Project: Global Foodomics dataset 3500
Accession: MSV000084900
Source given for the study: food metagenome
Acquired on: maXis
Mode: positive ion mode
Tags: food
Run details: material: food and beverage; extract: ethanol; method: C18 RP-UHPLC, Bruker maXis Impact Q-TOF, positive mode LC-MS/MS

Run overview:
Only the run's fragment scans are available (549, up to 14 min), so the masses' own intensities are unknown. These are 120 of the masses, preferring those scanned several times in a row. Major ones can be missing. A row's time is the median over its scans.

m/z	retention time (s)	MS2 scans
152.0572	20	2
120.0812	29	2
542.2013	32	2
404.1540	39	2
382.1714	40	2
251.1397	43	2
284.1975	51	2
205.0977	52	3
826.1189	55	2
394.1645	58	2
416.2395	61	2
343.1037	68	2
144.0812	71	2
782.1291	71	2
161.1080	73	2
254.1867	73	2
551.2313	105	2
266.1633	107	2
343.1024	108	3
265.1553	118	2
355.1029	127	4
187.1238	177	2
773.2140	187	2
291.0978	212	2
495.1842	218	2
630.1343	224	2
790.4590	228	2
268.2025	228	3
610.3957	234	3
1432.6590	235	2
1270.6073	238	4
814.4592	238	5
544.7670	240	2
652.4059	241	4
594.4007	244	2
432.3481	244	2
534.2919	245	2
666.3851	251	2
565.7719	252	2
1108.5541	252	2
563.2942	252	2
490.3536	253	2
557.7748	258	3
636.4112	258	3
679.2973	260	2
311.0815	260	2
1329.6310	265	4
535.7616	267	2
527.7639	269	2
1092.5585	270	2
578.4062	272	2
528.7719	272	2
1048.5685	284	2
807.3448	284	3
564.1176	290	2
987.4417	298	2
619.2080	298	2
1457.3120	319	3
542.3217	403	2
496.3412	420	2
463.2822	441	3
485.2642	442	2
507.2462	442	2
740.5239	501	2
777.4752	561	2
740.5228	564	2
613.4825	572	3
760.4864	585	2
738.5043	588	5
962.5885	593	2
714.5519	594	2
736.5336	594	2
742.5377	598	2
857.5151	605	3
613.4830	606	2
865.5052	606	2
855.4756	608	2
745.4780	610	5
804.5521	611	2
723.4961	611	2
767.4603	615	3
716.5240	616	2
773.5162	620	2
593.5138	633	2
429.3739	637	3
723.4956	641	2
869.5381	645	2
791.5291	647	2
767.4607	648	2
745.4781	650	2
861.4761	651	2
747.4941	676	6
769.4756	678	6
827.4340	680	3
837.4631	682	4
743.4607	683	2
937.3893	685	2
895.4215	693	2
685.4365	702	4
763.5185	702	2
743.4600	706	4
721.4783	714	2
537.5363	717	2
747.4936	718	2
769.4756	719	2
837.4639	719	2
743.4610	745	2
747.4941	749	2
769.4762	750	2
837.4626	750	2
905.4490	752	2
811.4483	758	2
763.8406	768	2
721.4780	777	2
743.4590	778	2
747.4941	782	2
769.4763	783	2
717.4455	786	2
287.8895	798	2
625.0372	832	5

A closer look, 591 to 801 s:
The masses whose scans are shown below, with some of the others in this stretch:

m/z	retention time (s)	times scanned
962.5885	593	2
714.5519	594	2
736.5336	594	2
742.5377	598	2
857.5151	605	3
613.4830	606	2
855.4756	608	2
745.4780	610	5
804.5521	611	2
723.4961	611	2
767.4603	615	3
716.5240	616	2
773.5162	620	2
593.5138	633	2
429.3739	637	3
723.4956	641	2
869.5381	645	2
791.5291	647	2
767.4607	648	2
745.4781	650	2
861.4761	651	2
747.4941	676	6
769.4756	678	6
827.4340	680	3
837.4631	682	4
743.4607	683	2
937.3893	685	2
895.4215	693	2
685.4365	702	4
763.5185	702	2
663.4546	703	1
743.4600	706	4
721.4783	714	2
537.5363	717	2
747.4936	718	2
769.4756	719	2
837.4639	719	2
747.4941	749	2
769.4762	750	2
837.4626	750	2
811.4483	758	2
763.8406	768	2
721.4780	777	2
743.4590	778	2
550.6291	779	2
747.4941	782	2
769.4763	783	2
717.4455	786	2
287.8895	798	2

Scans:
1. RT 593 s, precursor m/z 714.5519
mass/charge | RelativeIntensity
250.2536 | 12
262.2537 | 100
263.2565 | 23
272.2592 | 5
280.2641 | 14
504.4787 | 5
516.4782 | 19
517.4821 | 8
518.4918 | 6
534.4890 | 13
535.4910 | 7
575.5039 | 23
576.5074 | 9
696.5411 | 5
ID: Assigned product ions: 575.5039 C37H67O4+, 534.4890 C34H64NO3+, 516.4782 C34H62NO2+, 280.2641 C18H34NO+, 262.2537 C18H32N+, 250.2536 C17H32N+. A weak lead: HexCer 34:2;O3, C40H75NO9, [M+H]+. (p = 0.54)

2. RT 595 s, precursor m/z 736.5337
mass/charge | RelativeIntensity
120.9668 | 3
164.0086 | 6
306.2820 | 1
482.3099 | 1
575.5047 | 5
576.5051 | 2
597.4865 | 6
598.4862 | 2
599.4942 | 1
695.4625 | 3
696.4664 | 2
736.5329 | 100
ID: Appears at about the same time as scan 1, and together they fit one molecule, C40H75NO9, as [M+H]+ there and [M+Na]+ here. The ion is then C40H75NNaO9+.

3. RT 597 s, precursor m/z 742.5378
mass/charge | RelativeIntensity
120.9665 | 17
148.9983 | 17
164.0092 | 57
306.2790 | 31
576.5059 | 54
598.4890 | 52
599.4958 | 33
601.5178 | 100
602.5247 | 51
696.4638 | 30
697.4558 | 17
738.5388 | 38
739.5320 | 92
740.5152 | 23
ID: Tentative composition C39H78NNaO8P+. A better scan would help confirm this. (p = 0.79)

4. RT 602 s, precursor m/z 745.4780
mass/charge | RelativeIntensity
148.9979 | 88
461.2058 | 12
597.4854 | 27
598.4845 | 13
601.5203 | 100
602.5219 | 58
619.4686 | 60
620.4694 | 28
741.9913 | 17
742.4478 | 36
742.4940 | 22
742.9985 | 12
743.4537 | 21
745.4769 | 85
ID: Assigned ions: 597.4854 C37H66NaO4+, 148.9979 C2H7NaO4P+. Tentative composition C41H71NaO8P+. (p = 0.61).
Ranked candidates for C41H71O8P [M+Na]+: 48% CCC=CCC=CCC=CCCCCCCCC(=O)OC(COC(=O)CCCCCCCC=CCC=CCCCCC)COP(=O)(O)OCC | 52% not listed

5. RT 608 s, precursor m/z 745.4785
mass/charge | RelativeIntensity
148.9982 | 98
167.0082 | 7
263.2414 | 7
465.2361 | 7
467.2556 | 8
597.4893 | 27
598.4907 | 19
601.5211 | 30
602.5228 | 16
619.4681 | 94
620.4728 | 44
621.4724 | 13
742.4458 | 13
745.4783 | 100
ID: Fragments: 601.5211 C39H69O4+, 467.2556 C23H41NaO6P+, 167.0082 C2H9NaO5P+, 148.9982 C2H7NaO4P+. Tentative composition C41H71NaO8P+. (p = 0.61).
Ranked candidates for C41H71O8P [M+Na]+: 48% CCC=CCC=CCC=CCCCCCCCC(=O)OC(COC(=O)CCCCCCCC=CCC=CCCCCC)COP(=O)(O)OCC | 52% not listed

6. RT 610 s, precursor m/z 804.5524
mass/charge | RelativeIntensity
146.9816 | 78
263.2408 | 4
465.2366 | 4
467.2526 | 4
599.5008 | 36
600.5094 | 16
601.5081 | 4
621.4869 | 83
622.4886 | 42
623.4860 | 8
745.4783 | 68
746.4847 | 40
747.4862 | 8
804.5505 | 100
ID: A weak lead: PC 36:4, C44H80NO8P, [M+Na]+. (p = 0.59)

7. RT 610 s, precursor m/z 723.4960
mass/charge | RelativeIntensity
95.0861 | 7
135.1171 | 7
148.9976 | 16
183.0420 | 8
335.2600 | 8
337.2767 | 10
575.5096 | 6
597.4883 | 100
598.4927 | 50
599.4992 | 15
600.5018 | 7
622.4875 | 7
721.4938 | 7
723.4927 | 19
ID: Tentative composition C41H72O8P+. Another ion of the same compound would help confirm this.

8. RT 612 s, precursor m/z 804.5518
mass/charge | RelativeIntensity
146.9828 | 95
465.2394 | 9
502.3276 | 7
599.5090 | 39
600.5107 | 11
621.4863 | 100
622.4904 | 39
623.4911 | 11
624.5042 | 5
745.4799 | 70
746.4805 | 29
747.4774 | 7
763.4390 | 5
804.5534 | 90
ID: Assigned product ions: 745.4799 C41H71NaO8P+, 502.3276 C24H50NNaO6P+, 465.2394 C23H39NaO6P+, 146.9828 C2H5NaO4P+. A weak lead: PC 36:4, C44H80NO8P, [M+Na]+. (p = 0.59)

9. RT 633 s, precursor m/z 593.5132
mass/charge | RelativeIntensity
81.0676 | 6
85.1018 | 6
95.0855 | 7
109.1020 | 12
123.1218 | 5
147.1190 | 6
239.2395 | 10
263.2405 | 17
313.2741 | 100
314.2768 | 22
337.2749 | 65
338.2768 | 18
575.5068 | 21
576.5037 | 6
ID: Fragments with one fitting formula: 109.1020 C8H13+, 95.0855 C7H11+, 85.1018 C6H13+.

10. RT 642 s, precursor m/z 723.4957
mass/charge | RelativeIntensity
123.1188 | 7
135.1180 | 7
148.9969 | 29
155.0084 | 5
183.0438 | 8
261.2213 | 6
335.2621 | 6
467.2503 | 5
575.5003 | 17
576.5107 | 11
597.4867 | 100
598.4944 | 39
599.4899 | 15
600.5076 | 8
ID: Assigned product ions: 183.0438 C12H7O2+, 135.1180 C10H15+. Likely formula C41H71O8P ([M+H]+, ion C41H72O8P+).

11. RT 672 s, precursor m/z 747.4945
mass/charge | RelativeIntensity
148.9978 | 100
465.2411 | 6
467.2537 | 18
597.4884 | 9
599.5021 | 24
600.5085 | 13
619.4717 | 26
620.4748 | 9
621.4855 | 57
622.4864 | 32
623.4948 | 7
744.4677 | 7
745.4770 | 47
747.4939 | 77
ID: Fragments: 599.5021 C37H68NaO4+, 467.2537 C23H41NaO6P+, 465.2411 C25H38O6P+, 148.9978 C2H7NaO4P+. [M+Na]+ of C41H73O8P; a weak lead is CCCCCC=CCC=CCCCCCCCC(=O)OCC(COP(=O)(O)OCC)OC(=O)CCCCCCCC=CCC=CCCCCC or something close to it. (p = 0.51) Class: Glycerophospholipids.

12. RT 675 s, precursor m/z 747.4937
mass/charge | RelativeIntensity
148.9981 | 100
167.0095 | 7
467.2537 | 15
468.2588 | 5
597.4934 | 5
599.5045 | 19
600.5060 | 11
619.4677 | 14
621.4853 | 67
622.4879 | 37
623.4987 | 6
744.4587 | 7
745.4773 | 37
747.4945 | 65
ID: Fragments: 467.2537 C23H41NaO6P+, 148.9981 C2H7NaO4P+. [M+Na]+ of C41H73O8P; a weak lead is CCCCCC=CCC=CCCCCCCCC(=O)OCC(COP(=O)(O)OCC)OC(=O)CCCCCCCC=CCC=CCCCCC or something close to it. (p = 0.51) Class: Glycerophospholipids.

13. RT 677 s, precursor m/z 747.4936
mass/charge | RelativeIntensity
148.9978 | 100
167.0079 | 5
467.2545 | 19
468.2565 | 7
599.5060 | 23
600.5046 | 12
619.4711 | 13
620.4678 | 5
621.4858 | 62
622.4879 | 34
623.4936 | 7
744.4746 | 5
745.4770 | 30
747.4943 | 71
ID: Peaks explained: 599.5060 C39H67O4+, 148.9978 C2H7NaO4P+. [M+Na]+ of C41H73O8P; a weak lead is CCCCCC=CCC=CCCCCCCCC(=O)OCC(COP(=O)(O)OCC)OC(=O)CCCCCCCC=CCC=CCCCCC or something close to it. (p = 0.52) Class: Glycerophospholipids.

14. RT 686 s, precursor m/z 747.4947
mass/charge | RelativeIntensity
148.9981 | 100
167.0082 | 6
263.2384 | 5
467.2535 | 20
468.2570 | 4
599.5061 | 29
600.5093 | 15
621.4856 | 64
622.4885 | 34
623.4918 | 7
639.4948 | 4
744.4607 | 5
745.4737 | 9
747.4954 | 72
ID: Peaks explained: 599.5061 C39H67O4+, 467.2535 C23H41NaO6P+, 263.2384 C18H31O+, 167.0082 C2H9NaO5P+, 148.9981 C2H7NaO4P+. [M+Na]+ of C41H73O8P; a weak lead is CCCCCC=CCC=CCCCCCCCC(=O)OCC(COP(=O)(O)OCC)OC(=O)CCCCCCCC=CCC=CCCCCC or something close to it. (p = 0.52) Class: Glycerophospholipids.

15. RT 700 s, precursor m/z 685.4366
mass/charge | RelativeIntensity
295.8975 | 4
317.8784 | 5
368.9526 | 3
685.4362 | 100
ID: Composition C42H63NaO4P+; not identified further. Another ion of the same compound would help confirm this.

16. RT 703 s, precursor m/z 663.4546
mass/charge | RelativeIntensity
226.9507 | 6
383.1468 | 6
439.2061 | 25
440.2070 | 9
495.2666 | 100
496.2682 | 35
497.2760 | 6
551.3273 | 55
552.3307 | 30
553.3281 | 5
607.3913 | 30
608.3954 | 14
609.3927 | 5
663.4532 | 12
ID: Fragment formulas: 607.3913 C38H56O4P+, 495.2666 C30H40O4P+, 439.2061 C26H32O4P+. Tris(2,4-di-tert-butylphenyl)phosphate, C42H63O4P, [M+H]+, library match (level 2). SMILES CC(C)(C)c1ccc(OP(=O)(Oc2ccc(C(C)(C)C)cc2C(C)(C)C)Oc2ccc(C(C)(C)C)cc2C(C)(C)C)c(C(C)(C)C)c1 A positional isomer or stereoisomer could give the same spectrum. Compound class: Organic acids and derivatives / Organic phosphoric acids and derivatives.

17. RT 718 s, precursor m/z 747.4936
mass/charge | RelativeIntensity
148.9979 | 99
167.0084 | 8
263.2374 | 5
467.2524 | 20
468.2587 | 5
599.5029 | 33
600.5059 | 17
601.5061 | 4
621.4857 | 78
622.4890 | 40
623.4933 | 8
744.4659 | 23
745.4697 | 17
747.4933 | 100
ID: Fragment formulas: 599.5029 C37H68NaO4+, 263.2374 C18H31O+, 167.0084 C2H9NaO5P+, 148.9979 C2H7NaO4P+. [M+Na]+ of C41H73O8P; a weak lead is CCCCCC=CCC=CCCCCCCCC(=O)OCC(COP(=O)(O)OCC)OC(=O)CCCCCCCC=CCC=CCCCCC or something close to it. (p = 0.52) Class: Glycerophospholipids.

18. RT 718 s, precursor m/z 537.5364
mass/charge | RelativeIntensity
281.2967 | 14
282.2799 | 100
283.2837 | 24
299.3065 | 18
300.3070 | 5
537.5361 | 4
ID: Peaks explained: 299.3065 C18H39N2O+, 282.2799 C18H36NO+, 281.2967 C18H37N2+. [M+H]+ of C34H68N2O2; a weak lead is N-[2-(hexadecanoylamino)ethyl]hexadecanamide, CCCCCCCCCCCCCCCC(=O)NCCNC(=O)CCCCCCCCCCCCCCC or something close to it. (p = 0.68) Class: Fatty Acyls.

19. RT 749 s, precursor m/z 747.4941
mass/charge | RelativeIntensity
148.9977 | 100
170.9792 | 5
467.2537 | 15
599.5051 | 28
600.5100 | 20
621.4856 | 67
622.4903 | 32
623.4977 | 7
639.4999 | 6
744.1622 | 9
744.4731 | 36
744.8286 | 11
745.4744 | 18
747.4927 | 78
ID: Likely formula C41H73O8P ([M+Na]+, ion C41H73NaO8P+). (p = 0.95). Class: Glycerophospholipids.
Ranked candidates for C41H73O8P [M+Na]+: 24% CCC=CCC=CCC=CCCCCCCCC(=O)OC(COC(=O)CCCCCCCC=CCCCCCCCC)COP(=O)(O)OCC | 7% CCCC=CCC=CCCCCCCCC(=O)OCC(COP(=O)(O)OCC)OC(=O)CCCCCCCCCC=CCC=CCCCCC | 69% not listed

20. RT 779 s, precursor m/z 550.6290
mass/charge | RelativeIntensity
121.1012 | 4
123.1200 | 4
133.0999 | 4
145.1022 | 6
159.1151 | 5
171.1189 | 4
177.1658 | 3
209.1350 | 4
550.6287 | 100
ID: Tentative composition C38H80N+.

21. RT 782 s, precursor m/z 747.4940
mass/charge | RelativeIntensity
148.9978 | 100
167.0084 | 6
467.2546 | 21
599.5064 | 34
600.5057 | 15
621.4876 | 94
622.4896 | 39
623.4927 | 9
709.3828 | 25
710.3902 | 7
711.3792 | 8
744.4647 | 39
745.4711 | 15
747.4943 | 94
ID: Fragments: 599.5064 C39H67O4+, 148.9978 C2H7NaO4P+. Likely formula C41H73O8P ([M+Na]+, ion C41H73NaO8P+). (p = 0.94). Class: Glycerophospholipids.
Ranked candidates for C41H73O8P [M+Na]+: 24% CCC=CCC=CCC=CCCCCCCCC(=O)OC(COC(=O)CCCCCCCC=CCCCCCCCC)COP(=O)(O)OCC | 7% CCCC=CCC=CCCCCCCCC(=O)OCC(COP(=O)(O)OCC)OC(=O)CCCCCCCCCC=CCC=CCCCCC | 69% not listed

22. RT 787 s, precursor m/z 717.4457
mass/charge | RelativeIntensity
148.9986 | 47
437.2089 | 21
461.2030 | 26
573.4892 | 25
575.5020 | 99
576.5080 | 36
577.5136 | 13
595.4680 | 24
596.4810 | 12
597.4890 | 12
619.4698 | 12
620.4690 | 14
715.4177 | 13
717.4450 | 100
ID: Losses from the precursor: H3PO4 to 619.4698.

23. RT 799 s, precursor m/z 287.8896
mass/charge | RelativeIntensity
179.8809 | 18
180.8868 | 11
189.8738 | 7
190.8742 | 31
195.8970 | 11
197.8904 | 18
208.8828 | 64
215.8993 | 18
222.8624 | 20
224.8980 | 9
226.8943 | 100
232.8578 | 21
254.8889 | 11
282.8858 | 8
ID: Reads as inorganic or metal-containing ion. (p = 0.80)

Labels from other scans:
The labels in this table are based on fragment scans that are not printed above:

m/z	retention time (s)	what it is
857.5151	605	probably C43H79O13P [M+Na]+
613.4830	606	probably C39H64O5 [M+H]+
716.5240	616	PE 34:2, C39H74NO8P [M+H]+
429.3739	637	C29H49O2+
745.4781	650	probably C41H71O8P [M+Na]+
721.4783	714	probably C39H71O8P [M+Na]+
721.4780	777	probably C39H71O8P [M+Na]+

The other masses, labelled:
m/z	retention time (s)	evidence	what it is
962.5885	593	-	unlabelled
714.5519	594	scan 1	tentatively HexCer 34:2;O3, C40H75NO9 [M+H]+
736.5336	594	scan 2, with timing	probably [M+Na]+ of the molecule that gives 714.5519 (tentatively HexCer 34:2;O3)
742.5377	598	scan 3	tentatively C39H78NNaO8P+
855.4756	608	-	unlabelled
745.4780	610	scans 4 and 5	tentatively C41H71NaO8P+
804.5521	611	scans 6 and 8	tentatively PC 36:4, C44H80NO8P [M+Na]+
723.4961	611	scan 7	tentatively C41H72O8P+
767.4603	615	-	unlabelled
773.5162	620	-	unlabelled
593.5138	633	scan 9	unlabelled
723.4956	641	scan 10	probably C41H71O8P [M+H]+
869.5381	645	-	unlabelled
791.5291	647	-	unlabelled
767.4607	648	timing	probably [M+2Na-H]+ of the molecule that gives 745.4781 (C41H71O8P)
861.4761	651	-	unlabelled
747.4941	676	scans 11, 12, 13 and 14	tentatively CCCCCC=CCC=CCCCCCCCC(=O)OCC(COP(=O)(O)OCC)OC(=O)CCCCCCCC=CCC=CCCCCC or an isomer, C41H73O8P [M+Na]+
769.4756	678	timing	probably [M+2Na-H]+ of the molecule that gives 747.4941 (C41H73O8P)
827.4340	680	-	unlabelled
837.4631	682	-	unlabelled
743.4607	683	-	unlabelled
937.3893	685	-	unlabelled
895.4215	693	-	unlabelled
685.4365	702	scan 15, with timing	probably [M+Na]+ of the molecule that gives 663.4546 (putatively Tris(2,4-di-tert-butylphenyl)phosphate), usually a lab contaminant
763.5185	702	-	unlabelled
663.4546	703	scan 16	putatively Tris(2,4-di-tert-butylphenyl)phosphate, C42H63O4P [M+H]+, usually a lab contaminant
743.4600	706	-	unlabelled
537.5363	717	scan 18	tentatively N-[2-(hexadecanoylamino)ethyl]hexadecanamide or an isomer, C34H68N2O2 [M+H]+, usually a lab contaminant
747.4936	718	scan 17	tentatively CCCCCC=CCC=CCCCCCCCC(=O)OCC(COP(=O)(O)OCC)OC(=O)CCCCCCCC=CCC=CCCCCC or an isomer, C41H73O8P [M+Na]+
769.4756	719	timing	probably [M+2Na-H]+ of the molecule that gives 747.4936 (C41H73O8P)
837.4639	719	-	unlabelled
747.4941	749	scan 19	probably C41H73O8P [M+Na]+
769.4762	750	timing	probably [M+2Na-H]+ of the molecule that gives 747.4941 (C41H73O8P)
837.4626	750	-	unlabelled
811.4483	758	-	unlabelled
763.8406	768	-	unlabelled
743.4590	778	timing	probably [M+2Na-H]+ of the molecule that gives 721.4780 (C39H71O8P)
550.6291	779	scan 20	tentatively C38H80N+
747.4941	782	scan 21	probably C41H73O8P [M+Na]+
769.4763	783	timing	probably [M+2Na-H]+ of the molecule that gives 747.4941 (C41H73O8P)
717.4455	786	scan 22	unlabelled
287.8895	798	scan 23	probably an inorganic or metal-containing ion

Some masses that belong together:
- At 594 s, 2 masses probably come from one molecule, tentatively HexCer 34:2;O3 (C40H75NO9): 714.5519 [M+H]+ and 736.5336 [M+Na]+.
- At 650 s, 2 masses probably come from one molecule, C41H71O8P: 745.4781 [M+Na]+ and 767.4607 [M+2Na-H]+.
- At 676 s, 2 masses probably come from one molecule, tentatively CCCCCC=CCC=CCCCCCCCC(=O)OCC(COP(=O)(O)OCC)OC(=O)CCCCCCCC=CCC=CCCCCC or an isomer (C41H73O8P): 747.4941 [M+Na]+ and 769.4756 [M+2Na-H]+.
- At 703 s, 2 masses probably come from one molecule, putatively Tris(2,4-di-tert-butylphenyl)phosphate (C42H63O4P), usually a lab contaminant: 663.4546 [M+H]+ and 685.4365 [M+Na]+.
- At 718 s, 2 masses probably come from one molecule, tentatively CCCCCC=CCC=CCCCCCCCC(=O)OCC(COP(=O)(O)OCC)OC(=O)CCCCCCCC=CCC=CCCCCC or an isomer (C41H73O8P): 747.4936 [M+Na]+ and 769.4756 [M+2Na-H]+.
- At 749 s, 2 masses probably come from one molecule, C41H73O8P: 747.4941 [M+Na]+ and 769.4762 [M+2Na-H]+.
- At 777 s, 2 masses probably come from one molecule, C39H71O8P: 721.4780 [M+Na]+ and 743.4590 [M+2Na-H]+.
- At 782 s, 2 masses probably come from one molecule, C41H73O8P: 747.4941 [M+Na]+ and 769.4763 [M+2Na-H]+.